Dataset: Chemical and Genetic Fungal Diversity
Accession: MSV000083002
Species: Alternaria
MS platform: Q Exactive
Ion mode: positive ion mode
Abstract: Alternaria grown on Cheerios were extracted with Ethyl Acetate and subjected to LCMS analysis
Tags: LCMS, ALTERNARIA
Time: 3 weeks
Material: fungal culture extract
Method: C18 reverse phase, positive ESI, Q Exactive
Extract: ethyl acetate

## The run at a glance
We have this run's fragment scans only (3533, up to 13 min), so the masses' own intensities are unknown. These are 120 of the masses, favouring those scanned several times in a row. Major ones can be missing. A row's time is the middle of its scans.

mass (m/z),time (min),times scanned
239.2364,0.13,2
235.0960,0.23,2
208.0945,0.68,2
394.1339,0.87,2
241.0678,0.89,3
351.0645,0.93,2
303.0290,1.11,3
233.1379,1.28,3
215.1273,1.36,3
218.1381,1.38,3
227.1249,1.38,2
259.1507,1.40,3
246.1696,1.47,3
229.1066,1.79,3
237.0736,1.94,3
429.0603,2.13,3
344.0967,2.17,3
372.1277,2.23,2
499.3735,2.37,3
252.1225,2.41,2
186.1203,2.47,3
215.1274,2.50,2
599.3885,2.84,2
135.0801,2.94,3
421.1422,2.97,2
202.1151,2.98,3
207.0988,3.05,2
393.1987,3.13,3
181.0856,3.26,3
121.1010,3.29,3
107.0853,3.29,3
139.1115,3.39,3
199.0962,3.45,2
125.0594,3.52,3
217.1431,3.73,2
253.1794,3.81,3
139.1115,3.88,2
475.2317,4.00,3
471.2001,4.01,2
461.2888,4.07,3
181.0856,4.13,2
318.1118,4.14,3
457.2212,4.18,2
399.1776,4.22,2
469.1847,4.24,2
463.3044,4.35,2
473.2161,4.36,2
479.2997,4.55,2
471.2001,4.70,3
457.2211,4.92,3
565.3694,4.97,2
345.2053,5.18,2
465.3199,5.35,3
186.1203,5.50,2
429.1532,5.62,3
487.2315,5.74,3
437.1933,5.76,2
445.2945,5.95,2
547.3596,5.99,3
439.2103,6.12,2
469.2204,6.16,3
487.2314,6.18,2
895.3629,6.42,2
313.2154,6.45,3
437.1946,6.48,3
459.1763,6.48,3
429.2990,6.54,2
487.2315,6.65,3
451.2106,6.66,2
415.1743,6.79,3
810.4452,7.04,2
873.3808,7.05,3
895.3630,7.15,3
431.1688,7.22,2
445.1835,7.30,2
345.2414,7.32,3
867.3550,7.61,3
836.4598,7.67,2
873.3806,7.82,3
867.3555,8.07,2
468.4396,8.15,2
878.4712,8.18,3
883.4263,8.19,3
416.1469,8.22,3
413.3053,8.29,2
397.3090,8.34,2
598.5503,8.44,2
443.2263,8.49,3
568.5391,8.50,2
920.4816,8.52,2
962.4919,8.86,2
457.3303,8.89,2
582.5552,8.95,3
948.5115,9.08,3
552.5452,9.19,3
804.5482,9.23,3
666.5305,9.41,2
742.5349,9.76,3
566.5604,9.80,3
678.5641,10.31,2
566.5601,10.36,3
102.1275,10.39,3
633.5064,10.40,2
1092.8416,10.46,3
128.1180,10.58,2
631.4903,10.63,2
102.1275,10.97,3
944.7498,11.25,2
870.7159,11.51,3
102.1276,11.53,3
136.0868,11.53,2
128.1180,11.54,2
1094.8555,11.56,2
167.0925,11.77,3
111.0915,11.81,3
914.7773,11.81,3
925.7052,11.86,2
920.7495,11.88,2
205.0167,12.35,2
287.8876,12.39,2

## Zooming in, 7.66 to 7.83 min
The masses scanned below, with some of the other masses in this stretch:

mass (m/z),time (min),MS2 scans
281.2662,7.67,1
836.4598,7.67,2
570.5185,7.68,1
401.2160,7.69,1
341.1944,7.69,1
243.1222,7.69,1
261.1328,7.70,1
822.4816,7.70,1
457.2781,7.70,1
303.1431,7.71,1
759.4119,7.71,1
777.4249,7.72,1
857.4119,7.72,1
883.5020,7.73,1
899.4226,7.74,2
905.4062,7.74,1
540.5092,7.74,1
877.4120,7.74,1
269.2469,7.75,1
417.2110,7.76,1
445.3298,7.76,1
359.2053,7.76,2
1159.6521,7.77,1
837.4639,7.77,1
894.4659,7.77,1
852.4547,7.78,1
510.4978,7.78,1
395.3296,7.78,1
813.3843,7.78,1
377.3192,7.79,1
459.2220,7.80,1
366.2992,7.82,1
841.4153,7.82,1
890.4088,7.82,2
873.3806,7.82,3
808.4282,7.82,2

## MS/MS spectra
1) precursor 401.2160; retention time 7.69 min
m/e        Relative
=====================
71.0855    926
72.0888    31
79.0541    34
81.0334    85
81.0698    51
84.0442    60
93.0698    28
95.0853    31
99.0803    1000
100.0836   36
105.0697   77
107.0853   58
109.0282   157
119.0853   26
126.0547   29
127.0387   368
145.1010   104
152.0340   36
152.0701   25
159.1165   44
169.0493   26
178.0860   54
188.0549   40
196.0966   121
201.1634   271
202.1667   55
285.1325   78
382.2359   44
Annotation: Likely formula C20H32O8 ([M+H]+, ion C20H33O8+). Confidence 0.74.
Peaks: 71.0855: C5H11+; 81.0334: C5H5O+; 81.0698: C6H9+; 99.0803: C6H11O+; 105.0697: C8H9+; 107.0853: C8H11+; 109.0282: C6H5O2+; 127.0387: C6H7O3+; 145.1010: C11H13+; 159.1165: C12H15+; 201.1634: C15H21+; 285.1325: C14H21O6+

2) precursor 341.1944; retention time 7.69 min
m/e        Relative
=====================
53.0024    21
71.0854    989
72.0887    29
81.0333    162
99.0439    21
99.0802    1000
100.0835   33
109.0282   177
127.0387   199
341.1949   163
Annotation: Tentative composition C18H29O6+. Another ion of the same compound would help confirm this. Confidence 0.66.
Peaks: 71.0854: C5H11+; 81.0333: C5H5O+; 99.0802: C6H11O+; 109.0282: C6H5O2+; 127.0387: C6H7O3+; 341.1949: C18H29O6+ precursor

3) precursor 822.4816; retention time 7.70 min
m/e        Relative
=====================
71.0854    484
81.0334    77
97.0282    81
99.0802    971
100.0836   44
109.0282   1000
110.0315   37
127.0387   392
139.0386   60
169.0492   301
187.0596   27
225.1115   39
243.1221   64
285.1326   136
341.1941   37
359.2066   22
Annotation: By mass alone: 169.0492 C8H9O4+, 139.0386 C7H7O3+, 127.0387 C6H7O3+, 109.0282 C6H5O2+, 99.0802 C6H11O+, 97.0282 C5H5O2+, 81.0334 C5H5O+, 71.0854 C5H11+.

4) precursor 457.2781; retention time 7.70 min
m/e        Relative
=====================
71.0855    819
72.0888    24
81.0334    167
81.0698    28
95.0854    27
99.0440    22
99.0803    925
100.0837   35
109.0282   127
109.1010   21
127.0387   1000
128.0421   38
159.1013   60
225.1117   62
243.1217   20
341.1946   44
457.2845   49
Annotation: The ion is C24H41O8+. Confidence 0.98.
Peaks: 71.0855: C5H11+; 81.0334: C5H5O+; 99.0803: C6H11O+; 109.0282: C6H5O2+; 127.0387: C6H7O3+; 159.1013: C8H15O3+; 225.1117: C12H17O4+; 341.1946: C18H29O6+

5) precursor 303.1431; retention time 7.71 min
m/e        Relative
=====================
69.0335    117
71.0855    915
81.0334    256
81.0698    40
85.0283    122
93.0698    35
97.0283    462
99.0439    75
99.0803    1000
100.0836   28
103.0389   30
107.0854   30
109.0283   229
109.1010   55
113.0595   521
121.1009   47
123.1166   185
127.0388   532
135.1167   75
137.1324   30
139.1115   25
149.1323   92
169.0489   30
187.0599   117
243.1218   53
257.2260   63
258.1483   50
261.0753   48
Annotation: The ion is C14H23O7+. Confidence 0.99.
Peaks: 69.0335: C4H5O+; 71.0855: C5H11+; 81.0334: C5H5O+; 85.0283: C4H5O2+; 97.0283: C5H5O2+; 99.0439: C5H7O2+; 99.0803: C6H11O+; 109.0283: C6H5O2+; 109.1010: C8H13+; 113.0595: C6H9O2+; 123.1166: C9H15+; 127.0388: C6H7O3+; 135.1167: C10H15+; 149.1323: C11H17+; 187.0599: C8H11O5+; 243.1218: C12H19O5+ loss of C2H4O2

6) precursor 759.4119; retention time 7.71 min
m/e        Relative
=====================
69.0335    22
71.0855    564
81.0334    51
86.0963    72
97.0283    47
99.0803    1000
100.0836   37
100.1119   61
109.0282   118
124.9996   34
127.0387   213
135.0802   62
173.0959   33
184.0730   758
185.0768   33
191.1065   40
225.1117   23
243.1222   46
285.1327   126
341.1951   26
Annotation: By mass alone: 135.0802 C9H11O+, 127.0387 C6H7O3+, 109.0282 C6H5O2+, 100.1119 C6H14N+, 99.0803 C6H11O+, 86.0963 C5H12N+, 81.0334 C5H5O+, 71.0855 C5H11+.

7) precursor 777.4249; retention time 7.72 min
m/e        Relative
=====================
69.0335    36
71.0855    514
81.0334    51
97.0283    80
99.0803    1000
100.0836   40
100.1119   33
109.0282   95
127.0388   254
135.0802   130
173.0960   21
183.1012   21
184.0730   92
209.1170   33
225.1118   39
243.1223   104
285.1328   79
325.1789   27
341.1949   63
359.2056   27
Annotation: Tentative composition C38H65O16+. Another ion of the same compound would help confirm this. Confidence 0.64.
Peaks: 71.0855: C5H11+; 81.0334: C5H5O+; 97.0283: C5H5O2+; 99.0803: C6H11O+; 109.0282: C6H5O2+; 127.0388: C6H7O3+; 135.0802: C9H11O+; 243.1223: C12H19O5+; 285.1328: C14H21O6+; 341.1949: C18H29O6+

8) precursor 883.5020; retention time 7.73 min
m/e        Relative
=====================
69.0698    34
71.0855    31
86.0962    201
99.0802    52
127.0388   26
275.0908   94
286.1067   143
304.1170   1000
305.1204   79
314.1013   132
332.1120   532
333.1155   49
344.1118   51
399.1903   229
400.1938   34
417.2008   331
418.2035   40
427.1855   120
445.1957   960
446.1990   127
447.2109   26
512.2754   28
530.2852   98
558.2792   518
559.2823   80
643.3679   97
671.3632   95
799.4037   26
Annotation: By mass alone: 99.0802 C6H11O+, 86.0962 C5H12N+.

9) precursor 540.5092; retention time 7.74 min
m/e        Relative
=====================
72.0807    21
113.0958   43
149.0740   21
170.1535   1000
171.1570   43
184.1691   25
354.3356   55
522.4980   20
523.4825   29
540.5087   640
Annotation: Tentative composition C32H66N3O3+. Confidence 0.61.
Peaks: 113.0958: C7H13O+; 170.1535: C10H20NO+; 354.3356: C22H44NO2+; 540.5087: C32H66N3O3+ precursor

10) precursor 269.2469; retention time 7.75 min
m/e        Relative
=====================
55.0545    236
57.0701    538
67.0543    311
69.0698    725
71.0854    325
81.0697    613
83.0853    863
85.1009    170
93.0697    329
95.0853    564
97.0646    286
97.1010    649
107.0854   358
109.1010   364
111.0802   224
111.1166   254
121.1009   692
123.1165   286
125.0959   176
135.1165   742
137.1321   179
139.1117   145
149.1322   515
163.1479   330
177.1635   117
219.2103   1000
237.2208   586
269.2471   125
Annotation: The ion is C17H33O2+. Confidence 1.00. Class: Fatty Acyls.
Ranked candidates for C17H34O3 [M+H-H2O]+: methyl 7-hydroxyhexadecanoate, CCCCCCCCCC(O)CCCCCC(=O)OC (7%); methyl 10-hydroxyhexadecanoate, CCCCCCC(O)CCCCCCCCC(=O)OC (7%); methyl 8-hydroxyhexadecanoate, CCCCCCCCC(O)CCCCCCC(=O)OC (6%); methyl 6-hydroxyhexadecanoate, CCCCCCCCCCC(O)CCCCC(=O)OC (5%); methyl 9-hydroxyhexadecanoate, CCCCCCCC(O)CCCCCCCC(=O)OC (3%); something else (72%)
Peaks: 55.0545: C4H7+; 57.0701: C4H9+; 67.0543: C5H7+; 69.0698: C5H9+; 71.0854: C5H11+; 81.0697: C6H9+; 83.0853: C6H11+; 85.1009: C6H13+; 93.0697: C7H9+; 95.0853: C7H11+; 97.0646: C6H9O+; 97.1010: C7H13+; 107.0854: C8H11+; 109.1010: C8H13+; 111.0802: C7H11O+; 111.1166: C8H15+; 123.1165: C9H15+; 125.0959: C8H13O+; 135.1165: C10H15+; 137.1321: C10H17+; 139.1117: C9H15O+; 219.2103: C16H27+; 237.2208: C16H29O+ loss of CH4O; 269.2471: C17H33O2+ precursor

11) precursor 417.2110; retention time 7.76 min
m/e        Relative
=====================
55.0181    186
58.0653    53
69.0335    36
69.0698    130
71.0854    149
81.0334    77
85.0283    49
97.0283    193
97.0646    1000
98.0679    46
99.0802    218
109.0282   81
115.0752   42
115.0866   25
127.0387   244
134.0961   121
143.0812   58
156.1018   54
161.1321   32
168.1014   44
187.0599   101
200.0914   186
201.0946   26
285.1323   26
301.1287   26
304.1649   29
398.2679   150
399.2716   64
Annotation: Tentative composition C20H33O9+. Confidence 0.81.
Peaks: 55.0181: C3H3O+; 69.0698: C5H9+; 71.0854: C5H11+; 81.0334: C5H5O+; 85.0283: C4H5O2+; 97.0283: C5H5O2+; 97.0646: C6H9O+; 99.0802: C6H11O+; 109.0282: C6H5O2+; 115.0752: C6H11O2+; 127.0387: C6H7O3+; 187.0599: C8H11O5+

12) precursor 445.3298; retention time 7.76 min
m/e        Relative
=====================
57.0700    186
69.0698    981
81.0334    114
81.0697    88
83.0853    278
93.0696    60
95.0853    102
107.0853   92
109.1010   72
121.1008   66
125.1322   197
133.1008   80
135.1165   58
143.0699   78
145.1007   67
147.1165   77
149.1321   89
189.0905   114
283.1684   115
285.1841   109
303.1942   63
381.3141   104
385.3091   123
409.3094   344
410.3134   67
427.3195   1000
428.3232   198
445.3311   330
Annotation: The ion is C28H45O4+. Confidence 1.00.
Peaks: 57.0700: C4H9+; 69.0698: C5H9+; 81.0334: C5H5O+; 81.0697: C6H9+; 83.0853: C6H11+; 93.0696: C7H9+; 95.0853: C7H11+; 107.0853: C8H11+; 109.1010: C8H13+; 125.1322: C9H17+; 133.1008: C10H13+; 135.1165: C10H15+; 143.0699: C7H11O3+; 145.1007: C11H13+; 147.1165: C11H15+; 149.1321: C11H17+; 189.0905: C12H13O2+; 285.1841: C19H25O2+; 303.1942: C19H27O3+; 381.3141: C27H41O+ loss of CH2O2 + H2O; 385.3091: C26H41O2+ loss of C2H4O2; 409.3094: C28H41O2+ loss of 2 H2O; 427.3195: C28H43O3+ loss of H2O; 445.3311: C28H45O4+ precursor

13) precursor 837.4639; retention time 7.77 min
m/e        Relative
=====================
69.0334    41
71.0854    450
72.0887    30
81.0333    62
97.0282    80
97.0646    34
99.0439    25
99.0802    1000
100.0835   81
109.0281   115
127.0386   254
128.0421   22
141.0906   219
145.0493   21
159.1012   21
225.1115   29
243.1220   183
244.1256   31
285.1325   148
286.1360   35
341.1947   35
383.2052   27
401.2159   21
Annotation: By mass alone: 141.0906 C8H13O2+, 127.0386 C6H7O3+, 109.0281 C6H5O2+, 99.0802 C6H11O+, 97.0282 C5H5O2+, 81.0333 C5H5O+, 71.0854 C5H11+.

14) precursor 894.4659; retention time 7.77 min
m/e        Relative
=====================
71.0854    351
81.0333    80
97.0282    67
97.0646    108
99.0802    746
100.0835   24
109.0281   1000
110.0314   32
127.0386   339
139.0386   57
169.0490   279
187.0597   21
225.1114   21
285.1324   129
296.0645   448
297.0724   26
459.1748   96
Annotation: Tentative composition C42H72NO19+. Confidence 0.55.
Peaks: 71.0854: C5H11+; 81.0333: C5H5O+; 97.0282: C5H5O2+; 97.0646: C6H9O+; 99.0802: C6H11O+; 109.0281: C6H5O2+; 127.0386: C6H7O3+; 139.0386: C7H7O3+; 169.0490: C8H9O4+; 285.1324: C14H21O6+; 459.1748: C35H23O+

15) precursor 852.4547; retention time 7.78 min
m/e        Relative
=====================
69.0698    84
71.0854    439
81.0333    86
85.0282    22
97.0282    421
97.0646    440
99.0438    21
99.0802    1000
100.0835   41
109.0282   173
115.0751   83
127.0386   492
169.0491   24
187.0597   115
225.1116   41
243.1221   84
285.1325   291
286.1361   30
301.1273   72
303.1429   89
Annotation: By mass alone: 127.0386 C6H7O3+, 115.0751 C6H11O2+, 109.0282 C6H5O2+, 99.0802 C6H11O+, 97.0646 C6H9O+, 97.0282 C5H5O2+, 81.0333 C5H5O+, 71.0854 C5H11+, 69.0698 C5H9+.

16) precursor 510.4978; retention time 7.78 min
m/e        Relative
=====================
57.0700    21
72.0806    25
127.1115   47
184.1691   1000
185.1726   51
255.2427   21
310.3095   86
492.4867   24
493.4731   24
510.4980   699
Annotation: Likely formula C31H63N3O2 ([M+H]+, ion C31H64N3O2+). Confidence 0.98. Class: Fatty Acyls.
Ranked candidates for C31H63N3O2 [M+H]+: CCCCCCCCCCCCCCCC(=O)NCCCCNCCCNC(=O)CCCCCCC (in silico) (20%); something else (80%)
Peaks: 127.1115: C8H15O+; 184.1691: C11H22NO+; 310.3095: C20H40NO+; 510.4980: C31H64N3O2+ precursor

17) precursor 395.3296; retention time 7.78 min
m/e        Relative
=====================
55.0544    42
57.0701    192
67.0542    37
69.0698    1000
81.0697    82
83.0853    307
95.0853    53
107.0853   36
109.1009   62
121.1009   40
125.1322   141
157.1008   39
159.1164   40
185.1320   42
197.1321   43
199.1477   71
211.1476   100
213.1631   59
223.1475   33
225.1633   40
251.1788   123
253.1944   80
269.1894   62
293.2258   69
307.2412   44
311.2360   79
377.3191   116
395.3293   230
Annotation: The ion is C28H43O+. Confidence 1.00. Class: Steroids and steroid derivatives.
Peaks: 55.0544: C4H7+; 57.0701: C4H9+; 69.0698: C5H9+; 81.0697: C6H9+; 83.0853: C6H11+; 95.0853: C7H11+; 109.1009: C8H13+; 125.1322: C9H17+; 185.1320: C14H17+; 197.1321: C15H17+; 199.1477: C15H19+; 211.1476: C16H19+; 213.1631: C16H21+; 251.1788: C19H23+; 253.1944: C19H25+; 269.1894: C19H25O+; 293.2258: C22H29+; 307.2412: C23H31+ loss of C5H12O; 311.2360: C22H31O+ loss of C6H12; 377.3191: C28H41+ loss of H2O; 395.3293: C28H43O+ precursor

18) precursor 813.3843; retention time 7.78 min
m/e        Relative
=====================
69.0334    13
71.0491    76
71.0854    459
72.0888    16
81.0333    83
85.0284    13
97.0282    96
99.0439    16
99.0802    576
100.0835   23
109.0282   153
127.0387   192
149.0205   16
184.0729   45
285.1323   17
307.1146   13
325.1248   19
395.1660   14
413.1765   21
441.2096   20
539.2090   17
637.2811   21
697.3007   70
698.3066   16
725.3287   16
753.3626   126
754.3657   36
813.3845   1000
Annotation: Likely formula C38H62O17 ([M+Na]+, ion C38H62NaO17+). Confidence 0.78.
Peaks: 71.0491: C4H7O+; 71.0854: C5H11+; 81.0333: C5H5O+; 97.0282: C5H5O2+; 99.0802: C6H11O+; 109.0282: C6H5O2+; 127.0387: C6H7O3+; 697.3007: C32H50NaO15+; 813.3845: C38H62NaO17+ precursor

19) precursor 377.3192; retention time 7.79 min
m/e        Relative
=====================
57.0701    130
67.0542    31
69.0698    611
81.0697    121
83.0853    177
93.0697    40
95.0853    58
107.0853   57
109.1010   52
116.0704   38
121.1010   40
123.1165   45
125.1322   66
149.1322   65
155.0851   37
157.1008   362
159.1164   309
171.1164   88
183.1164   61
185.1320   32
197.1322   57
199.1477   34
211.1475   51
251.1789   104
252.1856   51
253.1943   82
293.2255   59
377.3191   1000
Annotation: The ion is C28H41+. Confidence 0.99.
Peaks: 57.0701: C4H9+; 67.0542: C5H7+; 69.0698: C5H9+; 81.0697: C6H9+; 83.0853: C6H11+; 93.0697: C7H9+; 95.0853: C7H11+; 107.0853: C8H11+; 109.1010: C8H13+; 123.1165: C9H15+; 125.1322: C9H17+; 149.1322: C11H17+; 155.0851: C12H11+; 157.1008: C12H13+; 159.1164: C12H15+; 171.1164: C13H15+; 183.1164: C14H15+; 185.1320: C14H17+; 197.1322: C15H17+; 199.1477: C15H19+; 211.1475: C16H19+; 251.1789: C19H23+; 253.1943: C19H25+; 293.2255: C22H29+ loss of C6H12; 377.3191: C28H41+ precursor

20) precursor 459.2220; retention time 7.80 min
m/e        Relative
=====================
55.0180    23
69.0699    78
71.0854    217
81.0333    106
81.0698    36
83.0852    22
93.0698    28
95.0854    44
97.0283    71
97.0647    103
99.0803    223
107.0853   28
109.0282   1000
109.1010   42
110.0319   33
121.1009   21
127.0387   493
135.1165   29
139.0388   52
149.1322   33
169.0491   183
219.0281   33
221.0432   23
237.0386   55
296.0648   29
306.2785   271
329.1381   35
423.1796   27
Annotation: Likely formula C22H34O10 ([M+H]+, ion C22H35O10+). Confidence 0.81.
Peaks: 69.0699: C5H9+; 71.0854: C5H11+; 81.0333: C5H5O+; 95.0854: C7H11+; 97.0283: C5H5O2+; 97.0647: C6H9O+; 99.0803: C6H11O+; 109.0282: C6H5O2+; 109.1010: C8H13+; 127.0387: C6H7O3+; 139.0388: C7H7O3+; 169.0491: C8H9O4+; 237.0386: C11H9O6+

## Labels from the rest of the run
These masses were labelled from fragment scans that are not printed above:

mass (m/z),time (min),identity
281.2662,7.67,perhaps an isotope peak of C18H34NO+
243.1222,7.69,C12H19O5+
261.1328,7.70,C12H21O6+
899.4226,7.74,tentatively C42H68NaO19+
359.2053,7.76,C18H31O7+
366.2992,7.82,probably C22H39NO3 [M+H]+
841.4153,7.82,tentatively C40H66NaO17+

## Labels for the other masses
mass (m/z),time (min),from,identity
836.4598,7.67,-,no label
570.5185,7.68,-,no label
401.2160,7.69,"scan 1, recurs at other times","probably C20H32O8 [M+H]+ (perhaps background, or a peak's tail)"
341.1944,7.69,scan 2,tentatively C18H29O6+
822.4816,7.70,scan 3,no label
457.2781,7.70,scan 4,C24H41O8+
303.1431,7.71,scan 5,C14H23O7+
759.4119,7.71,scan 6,no label
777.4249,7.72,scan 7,tentatively C38H65O16+
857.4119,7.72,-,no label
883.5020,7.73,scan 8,no label
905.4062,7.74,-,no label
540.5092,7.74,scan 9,tentatively C32H66N3O3+
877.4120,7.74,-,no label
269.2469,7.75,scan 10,C17H33O2+
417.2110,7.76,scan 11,tentatively C20H33O9+
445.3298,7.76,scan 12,C28H45O4+
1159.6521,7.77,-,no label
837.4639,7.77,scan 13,no label
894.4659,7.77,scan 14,tentatively C42H72NO19+
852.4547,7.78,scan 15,no label
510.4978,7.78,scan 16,probably C31H63N3O2 [M+H]+
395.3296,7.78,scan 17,C28H43O+
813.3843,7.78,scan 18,probably C38H62O17 [M+Na]+
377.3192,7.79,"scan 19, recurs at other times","C28H41+ (perhaps background, or a peak's tail)"
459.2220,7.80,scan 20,probably C22H34O10 [M+H]+
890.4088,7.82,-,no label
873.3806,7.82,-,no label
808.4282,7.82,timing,probably [M+NH4]+ of the molecule that gives 813.3843 (C38H62O17)

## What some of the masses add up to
- At 7.78 min, 2 masses probably come from one molecule, C38H62O17: 813.3843 [M+Na]+ and 808.4282 [M+NH4]+.